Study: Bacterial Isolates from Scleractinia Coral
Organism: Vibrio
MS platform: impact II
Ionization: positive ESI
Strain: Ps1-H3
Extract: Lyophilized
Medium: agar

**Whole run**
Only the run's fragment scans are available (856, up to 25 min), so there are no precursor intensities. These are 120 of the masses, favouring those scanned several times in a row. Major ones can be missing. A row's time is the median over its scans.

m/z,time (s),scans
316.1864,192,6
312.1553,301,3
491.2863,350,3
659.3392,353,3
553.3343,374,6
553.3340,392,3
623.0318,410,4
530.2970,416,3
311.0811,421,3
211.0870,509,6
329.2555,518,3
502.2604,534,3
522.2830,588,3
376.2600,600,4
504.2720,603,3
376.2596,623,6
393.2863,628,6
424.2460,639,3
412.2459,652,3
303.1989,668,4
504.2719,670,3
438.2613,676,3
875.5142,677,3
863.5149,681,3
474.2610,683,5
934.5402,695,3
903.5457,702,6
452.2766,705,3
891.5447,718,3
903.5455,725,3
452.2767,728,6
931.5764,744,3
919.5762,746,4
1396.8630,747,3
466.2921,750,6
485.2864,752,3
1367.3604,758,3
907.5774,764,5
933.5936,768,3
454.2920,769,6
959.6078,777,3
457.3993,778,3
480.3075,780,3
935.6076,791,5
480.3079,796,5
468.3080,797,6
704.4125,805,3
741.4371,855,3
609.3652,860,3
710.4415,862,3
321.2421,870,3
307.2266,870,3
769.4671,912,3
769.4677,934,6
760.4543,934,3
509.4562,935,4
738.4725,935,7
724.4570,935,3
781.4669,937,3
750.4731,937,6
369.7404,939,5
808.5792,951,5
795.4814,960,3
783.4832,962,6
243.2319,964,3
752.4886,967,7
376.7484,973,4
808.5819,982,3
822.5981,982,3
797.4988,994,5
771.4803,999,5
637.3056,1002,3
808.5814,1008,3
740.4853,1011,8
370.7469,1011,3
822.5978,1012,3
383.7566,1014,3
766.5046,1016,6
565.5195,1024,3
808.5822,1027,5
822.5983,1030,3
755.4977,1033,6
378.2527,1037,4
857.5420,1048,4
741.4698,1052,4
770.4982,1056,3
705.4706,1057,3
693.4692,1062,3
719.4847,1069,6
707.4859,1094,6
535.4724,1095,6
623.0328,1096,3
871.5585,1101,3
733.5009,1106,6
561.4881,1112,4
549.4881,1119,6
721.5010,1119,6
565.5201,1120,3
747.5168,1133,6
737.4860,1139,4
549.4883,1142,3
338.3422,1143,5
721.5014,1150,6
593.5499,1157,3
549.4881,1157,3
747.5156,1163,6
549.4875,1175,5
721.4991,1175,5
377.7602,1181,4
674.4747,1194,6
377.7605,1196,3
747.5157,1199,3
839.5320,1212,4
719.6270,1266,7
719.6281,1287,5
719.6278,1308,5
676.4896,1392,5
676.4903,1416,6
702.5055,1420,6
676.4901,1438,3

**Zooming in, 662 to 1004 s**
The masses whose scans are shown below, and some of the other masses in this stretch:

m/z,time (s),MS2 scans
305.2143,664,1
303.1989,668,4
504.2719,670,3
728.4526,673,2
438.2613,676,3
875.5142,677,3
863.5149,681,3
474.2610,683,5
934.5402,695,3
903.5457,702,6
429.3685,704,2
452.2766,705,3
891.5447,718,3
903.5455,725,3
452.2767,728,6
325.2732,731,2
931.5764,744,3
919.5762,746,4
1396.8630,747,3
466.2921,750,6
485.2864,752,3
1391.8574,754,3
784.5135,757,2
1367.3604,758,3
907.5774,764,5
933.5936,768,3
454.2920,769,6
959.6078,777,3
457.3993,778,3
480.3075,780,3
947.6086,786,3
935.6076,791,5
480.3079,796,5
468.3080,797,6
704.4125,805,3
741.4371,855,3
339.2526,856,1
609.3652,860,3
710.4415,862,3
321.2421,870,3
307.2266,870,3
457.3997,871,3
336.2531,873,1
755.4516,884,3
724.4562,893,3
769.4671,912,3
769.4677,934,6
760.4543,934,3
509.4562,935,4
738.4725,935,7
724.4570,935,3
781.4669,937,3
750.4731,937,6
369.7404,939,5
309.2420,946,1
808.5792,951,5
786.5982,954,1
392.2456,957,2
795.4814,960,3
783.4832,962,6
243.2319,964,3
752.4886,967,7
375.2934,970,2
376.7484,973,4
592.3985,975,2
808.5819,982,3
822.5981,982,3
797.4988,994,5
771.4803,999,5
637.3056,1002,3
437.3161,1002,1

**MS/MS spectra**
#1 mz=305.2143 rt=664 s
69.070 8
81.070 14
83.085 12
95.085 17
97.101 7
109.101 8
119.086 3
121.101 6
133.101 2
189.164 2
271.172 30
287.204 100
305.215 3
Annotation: Ion C16H33O3S+, likely [M+H]+ of C16H32O3S; structure open. Confidence 0.70.
Assigned peaks:
  305.215: C16H33O3S+ precursor
  287.204: C16H31O2S+ (H2O lost)
  271.172: C15H27O2S+
  121.101: C9H13+
  109.101: C8H13+
  97.101: C7H13+
  95.085: C7H11+
  83.085: C6H11+
  81.070: C6H9+
  69.070: C5H9+

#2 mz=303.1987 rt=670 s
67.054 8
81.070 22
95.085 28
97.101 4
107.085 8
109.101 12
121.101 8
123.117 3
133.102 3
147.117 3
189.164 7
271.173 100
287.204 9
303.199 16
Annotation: Level 4: C16H31O3S+.
Assigned peaks:
  303.199: C16H31O3S+ precursor
  271.173: C15H27O2S+ (CH4O lost)
  189.164: C14H21+
  121.101: C9H13+
  109.101: C8H13+
  107.085: C8H11+
  95.085: C7H11+
  81.070: C6H9+
  67.054: C5H7+

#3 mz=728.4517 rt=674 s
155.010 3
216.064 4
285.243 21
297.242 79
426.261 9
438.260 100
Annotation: Candidate ion formulas, none certain: C45H62NO7+ 0.27; C38H67NO10P+ 0.16. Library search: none.

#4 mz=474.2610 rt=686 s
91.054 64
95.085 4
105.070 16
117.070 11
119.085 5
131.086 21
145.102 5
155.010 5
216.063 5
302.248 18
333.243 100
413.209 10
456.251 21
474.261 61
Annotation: Level 3: LPE 18:4 | C23H40NO7P | [M+H]+. The chain is known only by its carbons and double bonds.
Assigned peaks:
  474.261: C23H41NO7P+ precursor
  456.251: C23H39NO6P+ (H2O lost)
  413.209: C21H34O6P+ (C2H7NO lost)
  333.243: C21H33O3+
  302.248: C20H32NO+
  216.063: C5H15NO6P+
  155.010: C3H8O5P+
  145.102: C11H13+
  131.086: C10H11+
  119.085: C9H11+
  117.070: C9H9+
  105.070: C8H9+
  95.085: C7H11+
  91.054: C7H7+

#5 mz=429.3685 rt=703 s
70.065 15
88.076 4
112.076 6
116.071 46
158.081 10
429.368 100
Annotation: Ion C24H49N2O4+, likely [M+H]+ of C24H48N2O4; structure open. Confidence 0.73.
Assigned peaks:
  429.368: C24H49N2O4+ precursor
  158.081: C7H12NO3+
  116.071: C5H10NO2+
  112.076: C6H10NO+
  88.076: C4H10NO+
  70.065: C4H8N+
Possible structures for C24H48N2O4 [M+H]+ (probability):
  CCCCCCCCCCCCCCCCC(O)CC(=O)NC(CCCN)C(=O)O (in silico), p=13%
  CCCCCCCCCCCCCCCCOC(=O)CN(C)CCN(C)CC(=O)O, p=3%
  something else, p=84%

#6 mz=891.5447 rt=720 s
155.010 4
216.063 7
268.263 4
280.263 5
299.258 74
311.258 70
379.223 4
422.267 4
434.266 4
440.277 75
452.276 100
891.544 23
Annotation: Tentative composition C41H76N7O14+. The selected precursor is its M+1 isotope peak. Confidence 0.65.

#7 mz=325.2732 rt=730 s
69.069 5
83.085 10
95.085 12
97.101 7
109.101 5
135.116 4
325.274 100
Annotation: The ion is C20H37O3+. Confidence 1.00.
Assigned peaks:
  325.274: C20H37O3+ precursor
  135.116: C10H15+
  109.101: C8H13+
  97.101: C7H13+
  95.085: C7H11+
  83.085: C6H11+
  69.069: C5H9+

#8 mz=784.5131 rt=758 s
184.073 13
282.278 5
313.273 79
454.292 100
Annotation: Tentative composition C42H75NO10P+. Confidence 0.68. Likely class: Glycerophospholipids.
Assigned peaks:
  454.292: C21H45NO7P+
  313.273: C19H37O3+
  282.278: C18H36NO+
  184.073: C5H15NO4P+

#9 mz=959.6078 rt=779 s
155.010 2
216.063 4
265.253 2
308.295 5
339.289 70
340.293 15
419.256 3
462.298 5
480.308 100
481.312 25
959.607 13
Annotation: The ion is C46H93N2O14P2+. Confidence 0.97.
Assigned peaks:
  959.607: C46H93N2O14P2+ precursor
  480.308: C23H47NO7P+
  462.298: C23H45NO6P+
  339.289: C21H39O3+
  308.295: C20H38NO+
  216.063: C5H15NO6P+

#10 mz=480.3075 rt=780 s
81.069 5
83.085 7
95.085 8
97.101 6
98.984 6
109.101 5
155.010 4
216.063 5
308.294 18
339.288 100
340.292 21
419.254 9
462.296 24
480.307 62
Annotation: Fragments are those of a lysophosphatidylethanolamine. Mass fits LPE 18:1, C23H46NO7P, as [M+H]+.
Assigned peaks:
  480.307: C23H47NO7P+ precursor
  462.296: C23H45NO6P+ (H2O lost)
  419.254: C21H40O6P+ (C2H7NO lost)
  339.288: C21H39O3+
  308.294: C20H38NO+
  216.063: C5H15NO6P+
  109.101: C8H13+
  98.984: H4O4P+
  97.101: C7H13+
  95.085: C7H11+
  83.085: C6H11+
  81.069: C6H9+

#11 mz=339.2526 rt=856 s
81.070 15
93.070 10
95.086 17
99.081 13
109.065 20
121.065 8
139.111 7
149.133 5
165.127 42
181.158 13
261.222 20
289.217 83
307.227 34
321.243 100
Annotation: Ion C20H35O4+, likely [M+H]+ of C20H34O4; structure open. Confidence 0.96.
Assigned peaks:
  321.243: C20H33O3+ (H2O lost)
  307.227: C19H31O3+ (CH4O lost)
  289.217: C19H29O2+
  261.222: C18H29O+ (C2H6O3 lost)
  181.158: C12H21O+
  165.127: C11H17O+
  149.133: C11H17+
  139.111: C9H15O+
  121.065: C8H9O+
  109.065: C7H9O+
  99.081: C6H11O+
  95.086: C7H11+
  93.070: C7H9+
  81.070: C6H9+

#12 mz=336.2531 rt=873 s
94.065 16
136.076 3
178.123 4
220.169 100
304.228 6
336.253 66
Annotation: Ion C20H34NO3+, likely [M+H]+ of C20H33NO3; structure open. Confidence 0.72.
Assigned peaks:
  336.253: C20H34NO3+ precursor
  304.228: C19H30NO2+ (CH4O lost)
  220.169: C14H22NO+
  94.065: C6H8N+

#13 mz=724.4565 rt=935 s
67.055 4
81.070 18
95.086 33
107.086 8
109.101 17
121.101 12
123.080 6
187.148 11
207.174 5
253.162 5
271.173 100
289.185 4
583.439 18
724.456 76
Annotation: Neutral losses: C2H8NO4P to 583.439. Small ions: 121.101 C9H13+, 109.101 C8H13+, 107.086 C8H11+, 95.086 C7H11+, 81.070 C6H9+. No confident formula. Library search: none.

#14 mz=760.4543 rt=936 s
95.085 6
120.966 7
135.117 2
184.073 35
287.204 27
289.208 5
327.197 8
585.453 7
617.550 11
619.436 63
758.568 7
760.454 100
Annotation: Neutral losses: C2H8NO4P to 619.436. Small ions: 95.085 C7H11+. No confident formula. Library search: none.

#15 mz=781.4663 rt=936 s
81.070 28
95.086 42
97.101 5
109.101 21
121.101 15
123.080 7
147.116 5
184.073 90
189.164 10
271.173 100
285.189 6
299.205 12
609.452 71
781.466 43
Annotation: Small ions: 121.101 C9H13+, 109.101 C8H13+, 97.101 C7H13+, 95.086 C7H11+, 81.070 C6H9+. No confident formula. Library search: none.

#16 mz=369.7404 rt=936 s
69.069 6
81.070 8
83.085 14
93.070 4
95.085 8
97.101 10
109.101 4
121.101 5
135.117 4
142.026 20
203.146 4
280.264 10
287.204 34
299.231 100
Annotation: Small ions: 121.101 C9H13+, 97.101 C7H13+, 95.085 C7H11+, 83.085 C6H11+, 81.070 C6H9+, 69.069 C5H9+. No confident formula. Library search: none.

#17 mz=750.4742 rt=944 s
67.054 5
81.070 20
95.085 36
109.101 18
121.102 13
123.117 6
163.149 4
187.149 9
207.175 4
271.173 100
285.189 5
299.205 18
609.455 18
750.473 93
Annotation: Neutral losses: C2H8NO4P to 609.455. Small ions: 123.117 C9H15+, 121.102 C9H13+, 109.101 C8H13+, 95.085 C7H11+, 81.070 C6H9+, 67.054 C5H7+. No confident formula. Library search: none.

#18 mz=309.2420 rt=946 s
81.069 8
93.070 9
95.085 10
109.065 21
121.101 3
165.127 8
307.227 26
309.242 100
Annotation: The ion is C19H33O3+. Confidence 1.00.
Assigned peaks:
  309.242: C19H33O3+ precursor
  165.127: C11H17O+
  121.101: C9H13+
  109.065: C7H9O+
  95.085: C7H11+
  93.070: C7H9+
  81.069: C6H9+

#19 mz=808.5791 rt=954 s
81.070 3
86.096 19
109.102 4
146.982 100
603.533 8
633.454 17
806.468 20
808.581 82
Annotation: Likely the lipid PC 36:2 (C44H84NO8P, [M+Na]+). A better scan would help confirm this. Confidence 0.74.
Assigned peaks:
  808.581: C44H84NNaO8P+ precursor
  146.982: C2H5NaO4P+
  109.102: C8H13+
  86.096: C5H12N+

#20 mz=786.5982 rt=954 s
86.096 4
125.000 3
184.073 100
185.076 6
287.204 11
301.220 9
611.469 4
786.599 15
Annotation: Appears at about the same time as scan 19, and together they fit one molecule, C44H84NO8P, as [M+Na]+ there and [M+H]+ here. Fragments are those of a phosphatidylcholine. Mass fits PC 36:2, C44H84NO8P, as [M+H]+. Only the total of carbons and double bonds is known.
Assigned peaks:
  786.599: C44H85NO8P+ precursor
  184.073: C5H15NO4P+
  86.096: C5H12N+

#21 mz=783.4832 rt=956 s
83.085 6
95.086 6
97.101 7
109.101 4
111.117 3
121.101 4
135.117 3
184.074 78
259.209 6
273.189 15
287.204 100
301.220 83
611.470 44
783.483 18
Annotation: Small ions: 97.101 C7H13+, 95.086 C7H11+, 83.085 C6H11+. No confident formula. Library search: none.

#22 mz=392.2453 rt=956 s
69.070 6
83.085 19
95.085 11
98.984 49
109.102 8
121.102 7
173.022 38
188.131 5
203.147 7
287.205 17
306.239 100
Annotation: Small ions: 121.102 C9H13+, 95.085 C7H11+, 83.085 C6H11+, 69.070 C5H9+. No confident formula. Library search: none.

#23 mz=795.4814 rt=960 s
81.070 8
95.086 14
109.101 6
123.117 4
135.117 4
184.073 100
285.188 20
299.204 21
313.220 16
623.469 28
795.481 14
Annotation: Small ions: 109.101 C8H13+, 95.086 C7H11+, 81.070 C6H9+. No confident formula. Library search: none.

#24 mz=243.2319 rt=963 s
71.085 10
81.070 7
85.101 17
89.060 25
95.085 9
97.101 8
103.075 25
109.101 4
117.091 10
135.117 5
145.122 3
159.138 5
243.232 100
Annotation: Likely Pentadecanoic acid, CCCCCCCCCCCCCCC(=O)O or a close isomer (C15H30O2, [M+H]+). Confidence 0.73.
Assigned peaks:
  243.232: C15H31O2+ precursor
  159.138: C9H19O2+ (C6H12 lost)
  145.122: C8H17O2+ (C7H14 lost)
  117.091: C6H13O2+
  109.101: C8H13+
  103.075: C5H11O2+
  97.101: C7H13+
  95.085: C7H11+
  85.101: C6H13+
  81.070: C6H9+
  71.085: C5H11+
Possible structures for C15H30O2 [M+H]+ (probability):
  Pentadecanoic acid, CCCCCCCCCCCCCCC(=O)O, p=38%
  Methyl tetradecanoate, CCCCCCCCCCCCCC(=O)OC, p=7%
  something else, p=55%

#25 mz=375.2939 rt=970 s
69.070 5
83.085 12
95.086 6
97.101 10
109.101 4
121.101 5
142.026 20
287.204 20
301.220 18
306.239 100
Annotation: Small ions: 121.101 C9H13+, 97.101 C7H13+, 95.086 C7H11+, 83.085 C6H11+, 69.070 C5H9+. Candidate ion formulas, none certain: C21H43O3S+ 0.33. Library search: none.

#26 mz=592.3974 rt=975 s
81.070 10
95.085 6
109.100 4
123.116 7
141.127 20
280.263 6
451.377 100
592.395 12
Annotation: Level 3: PE 25:1 | C30H58NO8P | [M+H]+.
Assigned peaks:
  592.395: C30H59NO8P+ precursor
  451.377: C28H51O4+
  280.263: C18H34NO+
  141.127: C9H17O+
  123.116: C9H15+
  109.100: C8H13+
  95.085: C7H11+
  81.070: C6H9+

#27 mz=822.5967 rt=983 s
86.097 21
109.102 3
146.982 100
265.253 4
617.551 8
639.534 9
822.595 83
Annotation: Small ions: 86.097 C5H12N+. Often a marker: 86.097 (leucine or isoleucine immonium); isomers are possible. No confident formula. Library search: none. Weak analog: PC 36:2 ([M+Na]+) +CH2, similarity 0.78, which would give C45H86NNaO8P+.

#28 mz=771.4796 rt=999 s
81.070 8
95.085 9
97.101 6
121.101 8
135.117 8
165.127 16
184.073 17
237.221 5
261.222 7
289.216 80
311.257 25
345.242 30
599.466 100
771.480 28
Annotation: Small ions: 135.117 C10H15+, 121.101 C9H13+, 97.101 C7H13+, 95.085 C7H11+, 81.070 C6H9+. No confident formula. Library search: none.

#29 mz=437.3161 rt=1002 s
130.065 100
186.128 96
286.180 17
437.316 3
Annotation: The ion is C28H41N2O2+. Confidence 0.97.
Assigned peaks:
  437.316: C28H41N2O2+ precursor
  286.180: C18H24NO2+
  186.128: C13H16N+
  130.065: C9H8N+

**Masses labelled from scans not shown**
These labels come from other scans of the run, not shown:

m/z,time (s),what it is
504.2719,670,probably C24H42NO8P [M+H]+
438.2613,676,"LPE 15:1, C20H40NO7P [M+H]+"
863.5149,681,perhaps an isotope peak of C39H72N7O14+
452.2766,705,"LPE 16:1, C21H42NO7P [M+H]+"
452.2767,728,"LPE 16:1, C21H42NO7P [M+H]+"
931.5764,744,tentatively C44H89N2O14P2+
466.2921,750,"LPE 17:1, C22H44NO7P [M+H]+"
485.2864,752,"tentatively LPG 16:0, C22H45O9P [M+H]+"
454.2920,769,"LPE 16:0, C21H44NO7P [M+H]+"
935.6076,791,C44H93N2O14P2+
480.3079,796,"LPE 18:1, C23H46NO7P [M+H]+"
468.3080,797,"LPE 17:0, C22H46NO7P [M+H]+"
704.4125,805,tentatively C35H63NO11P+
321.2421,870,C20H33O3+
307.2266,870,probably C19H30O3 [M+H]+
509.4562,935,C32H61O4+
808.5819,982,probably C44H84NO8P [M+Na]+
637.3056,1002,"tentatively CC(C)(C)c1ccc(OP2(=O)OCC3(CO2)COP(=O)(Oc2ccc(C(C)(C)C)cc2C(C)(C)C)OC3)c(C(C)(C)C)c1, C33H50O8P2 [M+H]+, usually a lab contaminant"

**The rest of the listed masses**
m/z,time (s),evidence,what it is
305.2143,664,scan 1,probably C16H32O3S [M+H]+
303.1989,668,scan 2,C16H31O3S+
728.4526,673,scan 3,unassigned
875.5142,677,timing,probably [2M+H]+ of the molecule that gives 438.2613 (LPE 15:1)
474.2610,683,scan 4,"LPE 18:4, C23H40NO7P [M+H]+"
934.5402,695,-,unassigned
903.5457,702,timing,probably [2M+H]+ of the molecule that gives 452.2766 (LPE 16:1)
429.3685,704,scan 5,probably C24H48N2O4 [M+H]+
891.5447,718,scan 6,perhaps an isotope peak of C41H76N7O14+
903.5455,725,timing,probably [2M+H]+ of the molecule that gives 452.2767 (LPE 16:1)
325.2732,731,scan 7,C20H37O3+
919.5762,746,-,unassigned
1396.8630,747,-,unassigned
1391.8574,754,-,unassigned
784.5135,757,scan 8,tentatively C42H75NO10P+
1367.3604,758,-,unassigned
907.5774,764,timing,probably [2M+H]+ of the molecule that gives 454.2920 (LPE 16:0)
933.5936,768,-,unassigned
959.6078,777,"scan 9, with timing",probably [2M+H]+ of the molecule that gives 480.3075 (LPE 18:1)
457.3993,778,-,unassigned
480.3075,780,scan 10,"LPE 18:1, C23H46NO7P [M+H]+"
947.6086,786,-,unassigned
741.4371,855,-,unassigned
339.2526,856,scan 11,probably C20H34O4 [M+H]+
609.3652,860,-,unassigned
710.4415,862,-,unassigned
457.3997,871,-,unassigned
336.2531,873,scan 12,probably C20H33NO3 [M+H]+
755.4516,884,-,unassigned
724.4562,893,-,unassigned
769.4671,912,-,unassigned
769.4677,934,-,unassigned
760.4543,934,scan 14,unassigned
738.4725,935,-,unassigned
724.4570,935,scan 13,unassigned
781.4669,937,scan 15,unassigned
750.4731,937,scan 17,unassigned
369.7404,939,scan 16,unassigned
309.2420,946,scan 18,C19H33O3+
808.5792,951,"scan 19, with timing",probably [M+Na]+ of the molecule that gives 786.5982 (PC 36:2)
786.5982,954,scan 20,"PC 36:2, C44H84NO8P [M+H]+"
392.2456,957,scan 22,unassigned
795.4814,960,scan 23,unassigned
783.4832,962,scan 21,unassigned
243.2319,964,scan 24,"likely Pentadecanoic acid or an isomer, C15H30O2 [M+H]+"
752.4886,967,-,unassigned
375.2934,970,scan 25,unassigned
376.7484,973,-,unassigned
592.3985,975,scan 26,"PE 25:1, C30H58NO8P [M+H]+"
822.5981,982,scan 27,unassigned
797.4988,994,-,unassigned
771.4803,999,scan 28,unassigned
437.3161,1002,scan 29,C28H41N2O2+

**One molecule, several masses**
- At 676 s, 2 masses probably come from one molecule, LPE 15:1 (C20H40NO7P): 438.2613 [M+H]+ and 875.5142 [2M+H]+.
- At 705 s, 2 masses probably come from one molecule, LPE 16:1 (C21H42NO7P): 452.2766 [M+H]+ and 903.5457 [2M+H]+.
- At 728 s, 2 masses probably come from one molecule, LPE 16:1 (C21H42NO7P): 452.2767 [M+H]+ and 903.5455 [2M+H]+.
- At 769 s, 2 masses probably come from one molecule, LPE 16:0 (C21H44NO7P): 454.2920 [M+H]+ and 907.5774 [2M+H]+.
- At 780 s, 2 masses probably come from one molecule, LPE 18:1 (C23H46NO7P): 480.3075 [M+H]+ and 959.6078 [2M+H]+.
- At 954 s, 2 masses probably come from one molecule, PC 36:2 (C44H84NO8P): 786.5982 [M+H]+ and 808.5792 [M+Na]+.